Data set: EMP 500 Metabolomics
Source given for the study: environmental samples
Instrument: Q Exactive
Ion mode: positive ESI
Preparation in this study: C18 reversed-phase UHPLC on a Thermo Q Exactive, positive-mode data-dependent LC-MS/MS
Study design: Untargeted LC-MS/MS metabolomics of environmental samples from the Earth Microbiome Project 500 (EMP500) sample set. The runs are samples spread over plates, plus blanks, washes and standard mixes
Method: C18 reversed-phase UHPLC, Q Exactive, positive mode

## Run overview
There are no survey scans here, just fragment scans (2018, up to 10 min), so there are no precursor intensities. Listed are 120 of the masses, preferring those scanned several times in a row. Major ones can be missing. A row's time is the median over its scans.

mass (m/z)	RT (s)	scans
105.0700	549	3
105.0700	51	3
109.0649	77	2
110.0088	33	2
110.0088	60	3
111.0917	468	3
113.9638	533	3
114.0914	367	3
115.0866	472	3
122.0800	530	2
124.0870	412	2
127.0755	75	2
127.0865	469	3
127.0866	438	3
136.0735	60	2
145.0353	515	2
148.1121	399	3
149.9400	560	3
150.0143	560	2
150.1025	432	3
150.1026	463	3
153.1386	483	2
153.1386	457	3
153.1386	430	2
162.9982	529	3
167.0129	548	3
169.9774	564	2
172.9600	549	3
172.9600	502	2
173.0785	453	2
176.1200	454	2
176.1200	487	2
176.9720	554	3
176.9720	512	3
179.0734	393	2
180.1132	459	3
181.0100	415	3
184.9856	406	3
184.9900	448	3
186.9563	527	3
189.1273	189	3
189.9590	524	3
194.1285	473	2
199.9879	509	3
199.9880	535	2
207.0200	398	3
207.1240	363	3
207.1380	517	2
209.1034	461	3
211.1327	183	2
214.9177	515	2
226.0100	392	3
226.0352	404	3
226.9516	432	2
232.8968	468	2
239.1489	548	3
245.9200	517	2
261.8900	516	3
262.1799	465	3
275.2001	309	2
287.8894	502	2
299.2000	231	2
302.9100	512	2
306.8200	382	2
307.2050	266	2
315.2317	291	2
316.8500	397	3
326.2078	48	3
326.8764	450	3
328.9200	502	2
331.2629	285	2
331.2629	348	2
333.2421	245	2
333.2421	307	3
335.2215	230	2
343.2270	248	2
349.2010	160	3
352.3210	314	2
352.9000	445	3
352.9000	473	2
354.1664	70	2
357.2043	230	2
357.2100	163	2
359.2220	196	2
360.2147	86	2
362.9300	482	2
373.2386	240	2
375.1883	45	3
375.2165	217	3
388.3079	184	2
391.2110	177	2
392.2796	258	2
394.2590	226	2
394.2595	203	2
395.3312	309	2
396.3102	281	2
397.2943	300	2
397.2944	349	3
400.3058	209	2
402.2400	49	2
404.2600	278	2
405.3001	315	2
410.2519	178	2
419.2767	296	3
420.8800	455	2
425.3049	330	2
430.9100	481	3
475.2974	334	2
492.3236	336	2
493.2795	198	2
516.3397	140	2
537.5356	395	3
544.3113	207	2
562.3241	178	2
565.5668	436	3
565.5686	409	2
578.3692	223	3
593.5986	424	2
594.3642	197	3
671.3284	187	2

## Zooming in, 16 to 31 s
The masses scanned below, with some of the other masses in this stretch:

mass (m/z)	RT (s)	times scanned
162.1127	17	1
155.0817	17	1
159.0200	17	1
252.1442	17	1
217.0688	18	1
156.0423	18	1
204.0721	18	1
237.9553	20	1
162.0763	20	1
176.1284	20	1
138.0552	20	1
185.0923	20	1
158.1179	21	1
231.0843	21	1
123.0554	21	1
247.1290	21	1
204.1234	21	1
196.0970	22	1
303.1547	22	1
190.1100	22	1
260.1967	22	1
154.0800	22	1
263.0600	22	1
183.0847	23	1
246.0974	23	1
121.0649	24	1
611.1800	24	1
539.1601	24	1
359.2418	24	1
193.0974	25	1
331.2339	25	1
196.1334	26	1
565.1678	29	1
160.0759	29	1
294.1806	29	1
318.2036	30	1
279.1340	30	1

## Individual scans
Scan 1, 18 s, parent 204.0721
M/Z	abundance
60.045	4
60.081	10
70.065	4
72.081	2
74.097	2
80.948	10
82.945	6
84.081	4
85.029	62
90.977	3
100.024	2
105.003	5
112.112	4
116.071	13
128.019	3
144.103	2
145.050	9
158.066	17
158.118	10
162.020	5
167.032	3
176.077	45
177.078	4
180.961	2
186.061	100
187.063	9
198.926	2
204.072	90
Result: Mass differences fit H2O to 186.061, CO to 176.077, CH2O2 to 158.066.

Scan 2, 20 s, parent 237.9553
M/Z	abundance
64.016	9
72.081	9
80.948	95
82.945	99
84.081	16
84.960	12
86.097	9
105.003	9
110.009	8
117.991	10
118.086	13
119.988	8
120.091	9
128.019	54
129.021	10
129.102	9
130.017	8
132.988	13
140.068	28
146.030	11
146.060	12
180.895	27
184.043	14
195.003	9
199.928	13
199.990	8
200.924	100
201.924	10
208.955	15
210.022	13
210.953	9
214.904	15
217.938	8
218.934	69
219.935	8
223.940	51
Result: No confident match or formula.

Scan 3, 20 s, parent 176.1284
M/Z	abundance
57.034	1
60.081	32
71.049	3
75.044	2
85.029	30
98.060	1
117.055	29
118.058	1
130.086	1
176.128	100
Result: Ion formula C8H18NO3+; adduct and structure open. Confidence 1.00.
Fragment ions: 176.128 precursor; 117.055 C5H9O3+ (C3H9N lost); 85.029 C4H5O2+; 75.044 C3H7O2+; 71.049 C4H7O+; 60.081 C3H10N+

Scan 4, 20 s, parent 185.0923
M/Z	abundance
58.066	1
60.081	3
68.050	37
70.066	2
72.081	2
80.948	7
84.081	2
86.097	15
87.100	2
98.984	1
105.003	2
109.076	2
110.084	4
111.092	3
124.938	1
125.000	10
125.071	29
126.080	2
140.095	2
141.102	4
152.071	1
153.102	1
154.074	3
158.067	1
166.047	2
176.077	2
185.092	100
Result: Ion formula C8H13N2O3+; adduct and structure open. Confidence 0.99.
Fragment ions: 185.092 precursor; 141.102 C7H13N2O+ (CO2 lost); 125.071 C6H9N2O+ (C2H4O2 lost); 111.092 C6H11N2+ (C2H2O3 lost); 109.076 C6H9N2+ (C2H4O3 lost); 86.097 C5H12N+ (C3HNO3 lost); 84.081 C5H10N+; 72.081 C4H10N+; 70.066 C4H8N+; 68.050 C4H6N+; 60.081 C3H10N+
Possible structures for C8H12N2O3 [M+H]+ (probability): 0.27 COC(C(=O)[O-])c1cn(C)c[n+]1C; 0.73 something else

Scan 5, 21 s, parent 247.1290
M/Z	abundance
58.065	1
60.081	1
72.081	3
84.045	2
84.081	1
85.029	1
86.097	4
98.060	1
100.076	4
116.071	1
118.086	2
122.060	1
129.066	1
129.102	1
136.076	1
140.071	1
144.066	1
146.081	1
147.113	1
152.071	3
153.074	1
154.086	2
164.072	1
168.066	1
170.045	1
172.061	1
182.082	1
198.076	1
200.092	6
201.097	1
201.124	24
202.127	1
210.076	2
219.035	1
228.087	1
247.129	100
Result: Ion formula C10H19N2O5+; adduct and structure open. Confidence 0.98. Class: Carboxylic acids and derivatives.
Fragment ions: 247.129 precursor; 201.124 C9H17N2O3+ (CH2O2 lost); 200.092 C9H14NO4+ (CH5NO lost); 198.076 C9H12NO4+; 182.082 C9H12NO3+; 154.086 C8H12NO2+ (C2H7NO3 lost); 152.071 C8H10NO2+; 146.081 C6H12NO3+; 136.076 C8H10NO+; 129.102 C6H13N2O+; 118.086 C5H12NO2+; 100.076 C5H10NO+; 86.097 C5H12N+; 84.081 C5H10N+; 84.045 C4H6NO+; 72.081 C4H10N+; 60.081 C3H10N+; 58.065 C3H8N+

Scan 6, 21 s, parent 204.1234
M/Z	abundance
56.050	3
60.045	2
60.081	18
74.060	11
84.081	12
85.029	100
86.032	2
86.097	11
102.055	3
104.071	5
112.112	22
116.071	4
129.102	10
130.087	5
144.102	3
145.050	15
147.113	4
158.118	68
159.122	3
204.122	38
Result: Ion formula C9H18NO4+; adduct and structure open. Confidence 1.00.
Fragment ions: 204.122 precursor; 158.118 C8H16NO2+ (CH2O2 lost); 145.050 C6H9O4+ (C3H9N lost); 130.087 C6H12NO2+ (C3H6O2 lost); 112.112 C7H14N+ (C2H4O4 lost); 104.071 C4H10NO2+; 86.097 C5H12N+; 85.029 C4H5O2+; 84.081 C5H10N+; 74.060 C3H8NO+; 60.081 C3H10N+

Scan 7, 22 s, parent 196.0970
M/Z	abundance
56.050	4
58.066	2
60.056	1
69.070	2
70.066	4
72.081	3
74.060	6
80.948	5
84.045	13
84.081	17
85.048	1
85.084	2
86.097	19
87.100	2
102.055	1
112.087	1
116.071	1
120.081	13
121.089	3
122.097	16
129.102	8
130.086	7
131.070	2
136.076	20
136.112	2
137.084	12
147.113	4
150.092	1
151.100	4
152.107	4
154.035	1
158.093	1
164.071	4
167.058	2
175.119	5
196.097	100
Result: Ion formula C10H14NO3+; adduct and structure open. Confidence 0.92.
Fragment ions: 196.097 precursor; 164.071 C9H10NO2+ (CH4O lost); 152.107 C9H14NO+ (CO2 lost); 151.100 C9H13NO+•; 150.092 C9H12NO+ (CH2O2 lost); 137.084 C8H11NO+•; 136.076 C8H10NO+ (C2H4O2 lost); 131.070 C6H11O3+ (C4H3N lost); 130.086 C6H12NO2+ (C4H2O lost); 122.097 C8H12N+ (C2H2O3 lost); 120.081 C8H10N+ (C2H4O3 lost); 116.071 C5H10NO2+ (C5H4O lost); 102.055 C4H8NO2+ (C6H6O lost); 84.081 C5H10N+; 84.045 C4H6NO+; 74.060 C3H8NO+; 72.081 C4H10N+; 70.066 C4H8N+; 69.070 C5H9+; 58.066 C3H8N+; 56.050 C3H6N+

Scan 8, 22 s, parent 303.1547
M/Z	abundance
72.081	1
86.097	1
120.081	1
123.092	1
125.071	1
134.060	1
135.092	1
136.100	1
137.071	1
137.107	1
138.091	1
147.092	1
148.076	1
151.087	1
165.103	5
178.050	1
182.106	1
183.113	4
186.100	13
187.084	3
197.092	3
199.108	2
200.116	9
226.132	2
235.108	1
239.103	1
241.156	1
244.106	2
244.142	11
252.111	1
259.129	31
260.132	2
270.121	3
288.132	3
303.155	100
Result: Ion C13H23N2O6+, likely [M+H]+ of C13H22N2O6; structure open. Confidence 1.00. Class: Carboxylic acids and derivatives.
Fragment ions: 303.155 precursor; 259.129 C11H19N2O5+ (C2H4O lost); 199.108 C9H15N2O3+; 197.092 C9H13N2O3+; 183.113 C9H15N2O2+; 165.103 C9H13N2O+; 135.092 C8H11N2+
Possible structures for C13H22N2O6 [M+H]+ (probability): 0.39 CN=C1CC(O)(CO)CC(NC(C(=O)O)C(C)O)=C1OC; 0.14 COC1=C(NCC(C)O)CC(O)(CO)CC1=NCC(=O)O; 0.10 Palythinol, COC1=C(NC(C)CO)CC(O)(CO)CC1=NCC(=O)O; 0.37 something else

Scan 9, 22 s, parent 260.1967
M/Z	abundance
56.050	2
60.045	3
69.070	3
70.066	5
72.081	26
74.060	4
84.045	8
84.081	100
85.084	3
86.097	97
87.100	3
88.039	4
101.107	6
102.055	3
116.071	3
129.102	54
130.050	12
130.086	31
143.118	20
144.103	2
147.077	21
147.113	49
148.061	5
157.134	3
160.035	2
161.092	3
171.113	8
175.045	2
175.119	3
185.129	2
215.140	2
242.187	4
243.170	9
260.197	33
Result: Ion C12H26N3O3+, likely [M+H]+ of C12H25N3O3; structure open. Confidence 0.95. Class: Carboxylic acids and derivatives.
Fragment ions: 260.197 precursor; 243.170 C12H23N2O3+ (NH3 lost); 242.187 C12H24N3O2+ (H2O lost); 171.113 C8H15N2O2+ (C4H11NO lost); 147.113 C6H15N2O2+; 147.077 C5H11N2O3+; 143.118 C7H15N2O+; 130.086 C6H12NO2+; 130.050 C5H8NO3+; 129.102 C6H13N2O+; 101.107 C5H13N2+; 88.039 C3H6NO2+; 86.097 C5H12N+; 84.081 C5H10N+; 84.045 C4H6NO+; 72.081 C4H10N+; 70.066 C4H8N+
Possible structures for C12H25N3O3 [M+H]+ (probability): 0.17 isoleucyl-lysine, CCC(C)C(N)C(=O)NC(CCCCN)C(=O)O; 0.10 leucyllysine, CC(C)CC(N)C(=O)NC(CCCCN)C(=O)O; 0.04 H-Lys-Leu-OH, CC(C)CC(NC(=O)C(N)CCCCN)C(=O)O; 0.04 Lysyl-Isoleucine, CCC(C)C(NC(=O)C(N)CCCCN)C(=O)O; 0.65 something else

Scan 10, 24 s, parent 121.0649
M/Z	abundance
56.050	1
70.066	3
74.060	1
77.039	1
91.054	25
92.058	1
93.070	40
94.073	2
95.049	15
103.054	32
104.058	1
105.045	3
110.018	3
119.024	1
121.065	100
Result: Ion formula C8H9O+; adduct and structure open. Confidence 1.00.
Fragment ions: 121.065 precursor; 103.054 C8H7+ (H2O lost); 95.049 C6H7O+ (C2H2 lost); 93.070 C7H9+ (CO lost); 91.054 C7H7+ (CH2O lost)

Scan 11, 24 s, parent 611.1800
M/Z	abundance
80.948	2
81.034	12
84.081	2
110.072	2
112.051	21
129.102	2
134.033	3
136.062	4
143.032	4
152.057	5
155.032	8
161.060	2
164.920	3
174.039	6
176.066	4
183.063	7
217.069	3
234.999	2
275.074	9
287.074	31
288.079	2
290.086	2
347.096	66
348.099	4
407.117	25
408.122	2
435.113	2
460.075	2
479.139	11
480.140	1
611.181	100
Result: Tentative composition C22H36NaO18+. Confidence 0.80. Class: Organooxygen compounds.
Fragment ions: 611.181 precursor; 479.139 C17H28NaO14+; 287.074 C10H16NaO8+; 275.074 C9H16NaO8+; 217.069 C7H14NaO6+; 183.063 C7H12NaO4+; 155.032 C5H8NaO4+; 143.032 C4H8NaO4+; 81.034 C5H5O+

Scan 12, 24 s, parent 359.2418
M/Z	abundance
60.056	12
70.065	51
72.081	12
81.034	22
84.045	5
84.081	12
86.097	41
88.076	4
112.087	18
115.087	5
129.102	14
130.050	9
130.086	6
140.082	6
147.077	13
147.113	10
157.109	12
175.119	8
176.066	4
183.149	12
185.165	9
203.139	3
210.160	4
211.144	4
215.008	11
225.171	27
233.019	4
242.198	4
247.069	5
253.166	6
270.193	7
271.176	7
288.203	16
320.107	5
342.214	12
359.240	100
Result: Ion C15H31N6O4+, likely [M+H]+ of C15H30N6O4; structure open. Confidence 0.96. Class: Polypeptides.
Fragment ions: 359.240 precursor; 342.214 C15H28N5O4+ (NH3 lost); 288.203 C12H26N5O3+ (C3H5NO lost); 271.176 C12H23N4O3+ (C3H8N2O lost); 270.193 C12H24N5O2+ (C3H7NO2 lost); 253.166 C12H21N4O2+; 242.198 C11H24N5O+; 225.171 C11H21N4O+; 211.144 C11H19N2O2+; 210.160 C11H20N3O+; 203.139 C9H19N2O3+; 185.165 C10H21N2O+; 183.149 C10H19N2O+; 176.066 C5H10N3O4+; 175.119 C6H15N4O2+; 157.109 C6H13N4O+; 147.113 C6H15N2O2+; 147.077 C5H11N2O3+; 140.082 C6H10N3O+; 130.086 C6H12NO2+; 130.050 C5H8NO3+; 129.102 C6H13N2O+; 115.087 C5H11N2O+; 112.087 C5H10N3+; 88.076 C4H10NO+; 86.097 C5H12N+; 84.081 C5H10N+; 84.045 C4H6NO+; 81.034 C5H5O+; 72.081 C4H10N+; 70.065 C4H8N+
Possible structures for C15H30N6O4 [M+H]+ (probability): 0.16 Arg-Leu-Ala, CC(C)CC(NC(=O)C(N)CCCN=C(N)N)C(=O)NC(C)C(=O)O; 0.09 Arg-Ile-Ala, CCC(C)C(NC(=O)C(N)CCCN=C(N)N)C(=O)NC(C)C(=O)O; 0.75 something else

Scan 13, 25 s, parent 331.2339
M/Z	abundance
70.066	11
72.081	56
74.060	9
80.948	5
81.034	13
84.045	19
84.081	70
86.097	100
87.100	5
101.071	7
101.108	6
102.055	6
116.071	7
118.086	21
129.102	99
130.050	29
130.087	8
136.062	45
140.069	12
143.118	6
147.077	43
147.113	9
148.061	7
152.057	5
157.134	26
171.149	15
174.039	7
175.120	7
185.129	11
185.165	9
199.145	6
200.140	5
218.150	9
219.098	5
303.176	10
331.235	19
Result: Ion C15H31N4O4+, likely [M+H]+ of C15H30N4O4; structure open. Confidence 0.97.
Fragment ions: 331.235 precursor; 218.150 C9H20N3O3+; 200.140 C9H18N3O2+; 199.145 C10H19N2O2+; 185.165 C10H21N2O+; 185.129 C9H17N2O2+; 175.120 C6H15N4O2+; 171.149 C9H19N2O+; 157.134 C8H17N2O+; 148.061 C5H10NO4+; 147.113 C6H15N2O2+; 147.077 C5H11N2O3+; 143.118 C7H15N2O+; 140.069 C5H8N4O+•; 130.087 C6H12NO2+; 130.050 C5H8NO3+; 129.102 C6H13N2O+; 118.086 C5H12NO2+; 116.071 C5H10NO2+; 102.055 C4H8NO2+; 101.108 C5H13N2+; 101.071 C4H9N2O+; 86.097 C5H12N+; 84.081 C5H10N+; 84.045 C4H6NO+; 81.034 C5H5O+; 74.060 C3H8NO+; 72.081 C4H10N+; 70.066 C4H8N+

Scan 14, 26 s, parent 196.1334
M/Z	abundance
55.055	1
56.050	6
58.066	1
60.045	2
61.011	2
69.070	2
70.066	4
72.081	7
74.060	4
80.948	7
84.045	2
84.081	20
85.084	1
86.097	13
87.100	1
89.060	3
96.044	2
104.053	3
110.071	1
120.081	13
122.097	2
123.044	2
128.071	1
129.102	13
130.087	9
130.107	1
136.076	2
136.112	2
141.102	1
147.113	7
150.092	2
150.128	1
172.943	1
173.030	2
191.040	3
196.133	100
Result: Ion formula C11H18NO2+; adduct and structure open. Confidence 0.99.
Fragment ions: 196.133 precursor; 150.128 C10H16N+ (CH2O2 lost); 150.092 C9H12NO+ (C2H6O lost); 136.112 C9H14N+ (C2H4O2 lost); 136.076 C8H10NO+ (C3H8O lost); 130.087 C6H12NO2+ (C5H6 lost); 128.071 C6H10NO2+ (C5H8 lost); 123.044 C7H7O2+ (C4H11N lost); 122.097 C8H12N+ (C3H6O2 lost); 120.081 C8H10N+ (C3H8O2 lost); 96.044 C5H6NO+; 86.097 C5H12N+; 84.081 C5H10N+; 84.045 C4H6NO+; 74.060 C3H8NO+; 72.081 C4H10N+; 70.066 C4H8N+; 69.070 C5H9+; 60.045 C2H6NO+; 58.066 C3H8N+; 56.050 C3H6N+; 55.055 C4H7+

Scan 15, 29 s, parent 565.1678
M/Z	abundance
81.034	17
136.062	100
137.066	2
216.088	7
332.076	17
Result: Ion C20H26N10O8P+, likely [M+H]+ of C20H25N10O8P; structure open. Confidence 0.98. Class: Purine nucleotides.
Fragment ions: 136.062 C5H6N5+; 81.034 C5H5O+
Possible structures for C20H25N10O8P [M+H]+ (probability): 0.26 dApdA, Nc1ncnc2c1ncn2C1CC(O)C(COP(=O)(O)OC2CC(n3cnc4c(N)ncnc43)OC2CO)O1; 0.19 Nc1ncnc2c1ncn2C1CC(O)C(COP(=O)(O)OCC2OC(n3cnc4c(N)ncnc43)CC2O)O1; 0.55 something else

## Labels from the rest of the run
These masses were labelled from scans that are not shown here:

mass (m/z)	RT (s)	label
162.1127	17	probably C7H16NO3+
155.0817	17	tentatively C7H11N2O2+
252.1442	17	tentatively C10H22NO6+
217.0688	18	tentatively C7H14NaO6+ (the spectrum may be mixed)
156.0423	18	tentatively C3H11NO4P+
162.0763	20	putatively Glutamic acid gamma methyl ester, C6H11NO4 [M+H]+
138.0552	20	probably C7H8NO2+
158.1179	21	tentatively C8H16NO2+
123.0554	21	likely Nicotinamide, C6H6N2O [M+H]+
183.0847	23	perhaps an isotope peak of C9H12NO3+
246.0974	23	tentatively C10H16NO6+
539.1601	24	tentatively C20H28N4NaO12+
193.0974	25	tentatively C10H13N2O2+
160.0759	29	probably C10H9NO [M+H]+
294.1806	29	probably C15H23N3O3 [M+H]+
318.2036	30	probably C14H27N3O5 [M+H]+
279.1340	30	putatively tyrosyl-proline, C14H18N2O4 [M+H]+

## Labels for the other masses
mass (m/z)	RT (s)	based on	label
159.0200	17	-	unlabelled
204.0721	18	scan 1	unlabelled
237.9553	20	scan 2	unlabelled
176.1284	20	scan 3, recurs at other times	C8H18NO3+ (perhaps background, or a peak's tail)
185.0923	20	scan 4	C8H13N2O3+
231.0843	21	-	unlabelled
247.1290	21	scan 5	C10H19N2O5+
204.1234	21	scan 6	C9H18NO4+
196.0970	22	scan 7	C10H14NO3+
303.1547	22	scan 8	probably C13H22N2O6 [M+H]+
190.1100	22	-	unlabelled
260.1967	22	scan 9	probably C12H25N3O3 [M+H]+
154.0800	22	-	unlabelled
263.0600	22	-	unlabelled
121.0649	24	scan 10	C8H9O+
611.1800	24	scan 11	tentatively C22H36NaO18+
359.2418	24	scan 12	probably C15H30N6O4 [M+H]+
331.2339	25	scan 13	probably C15H30N4O4 [M+H]+
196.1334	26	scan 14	C11H18NO2+
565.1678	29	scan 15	probably C20H25N10O8P [M+H]+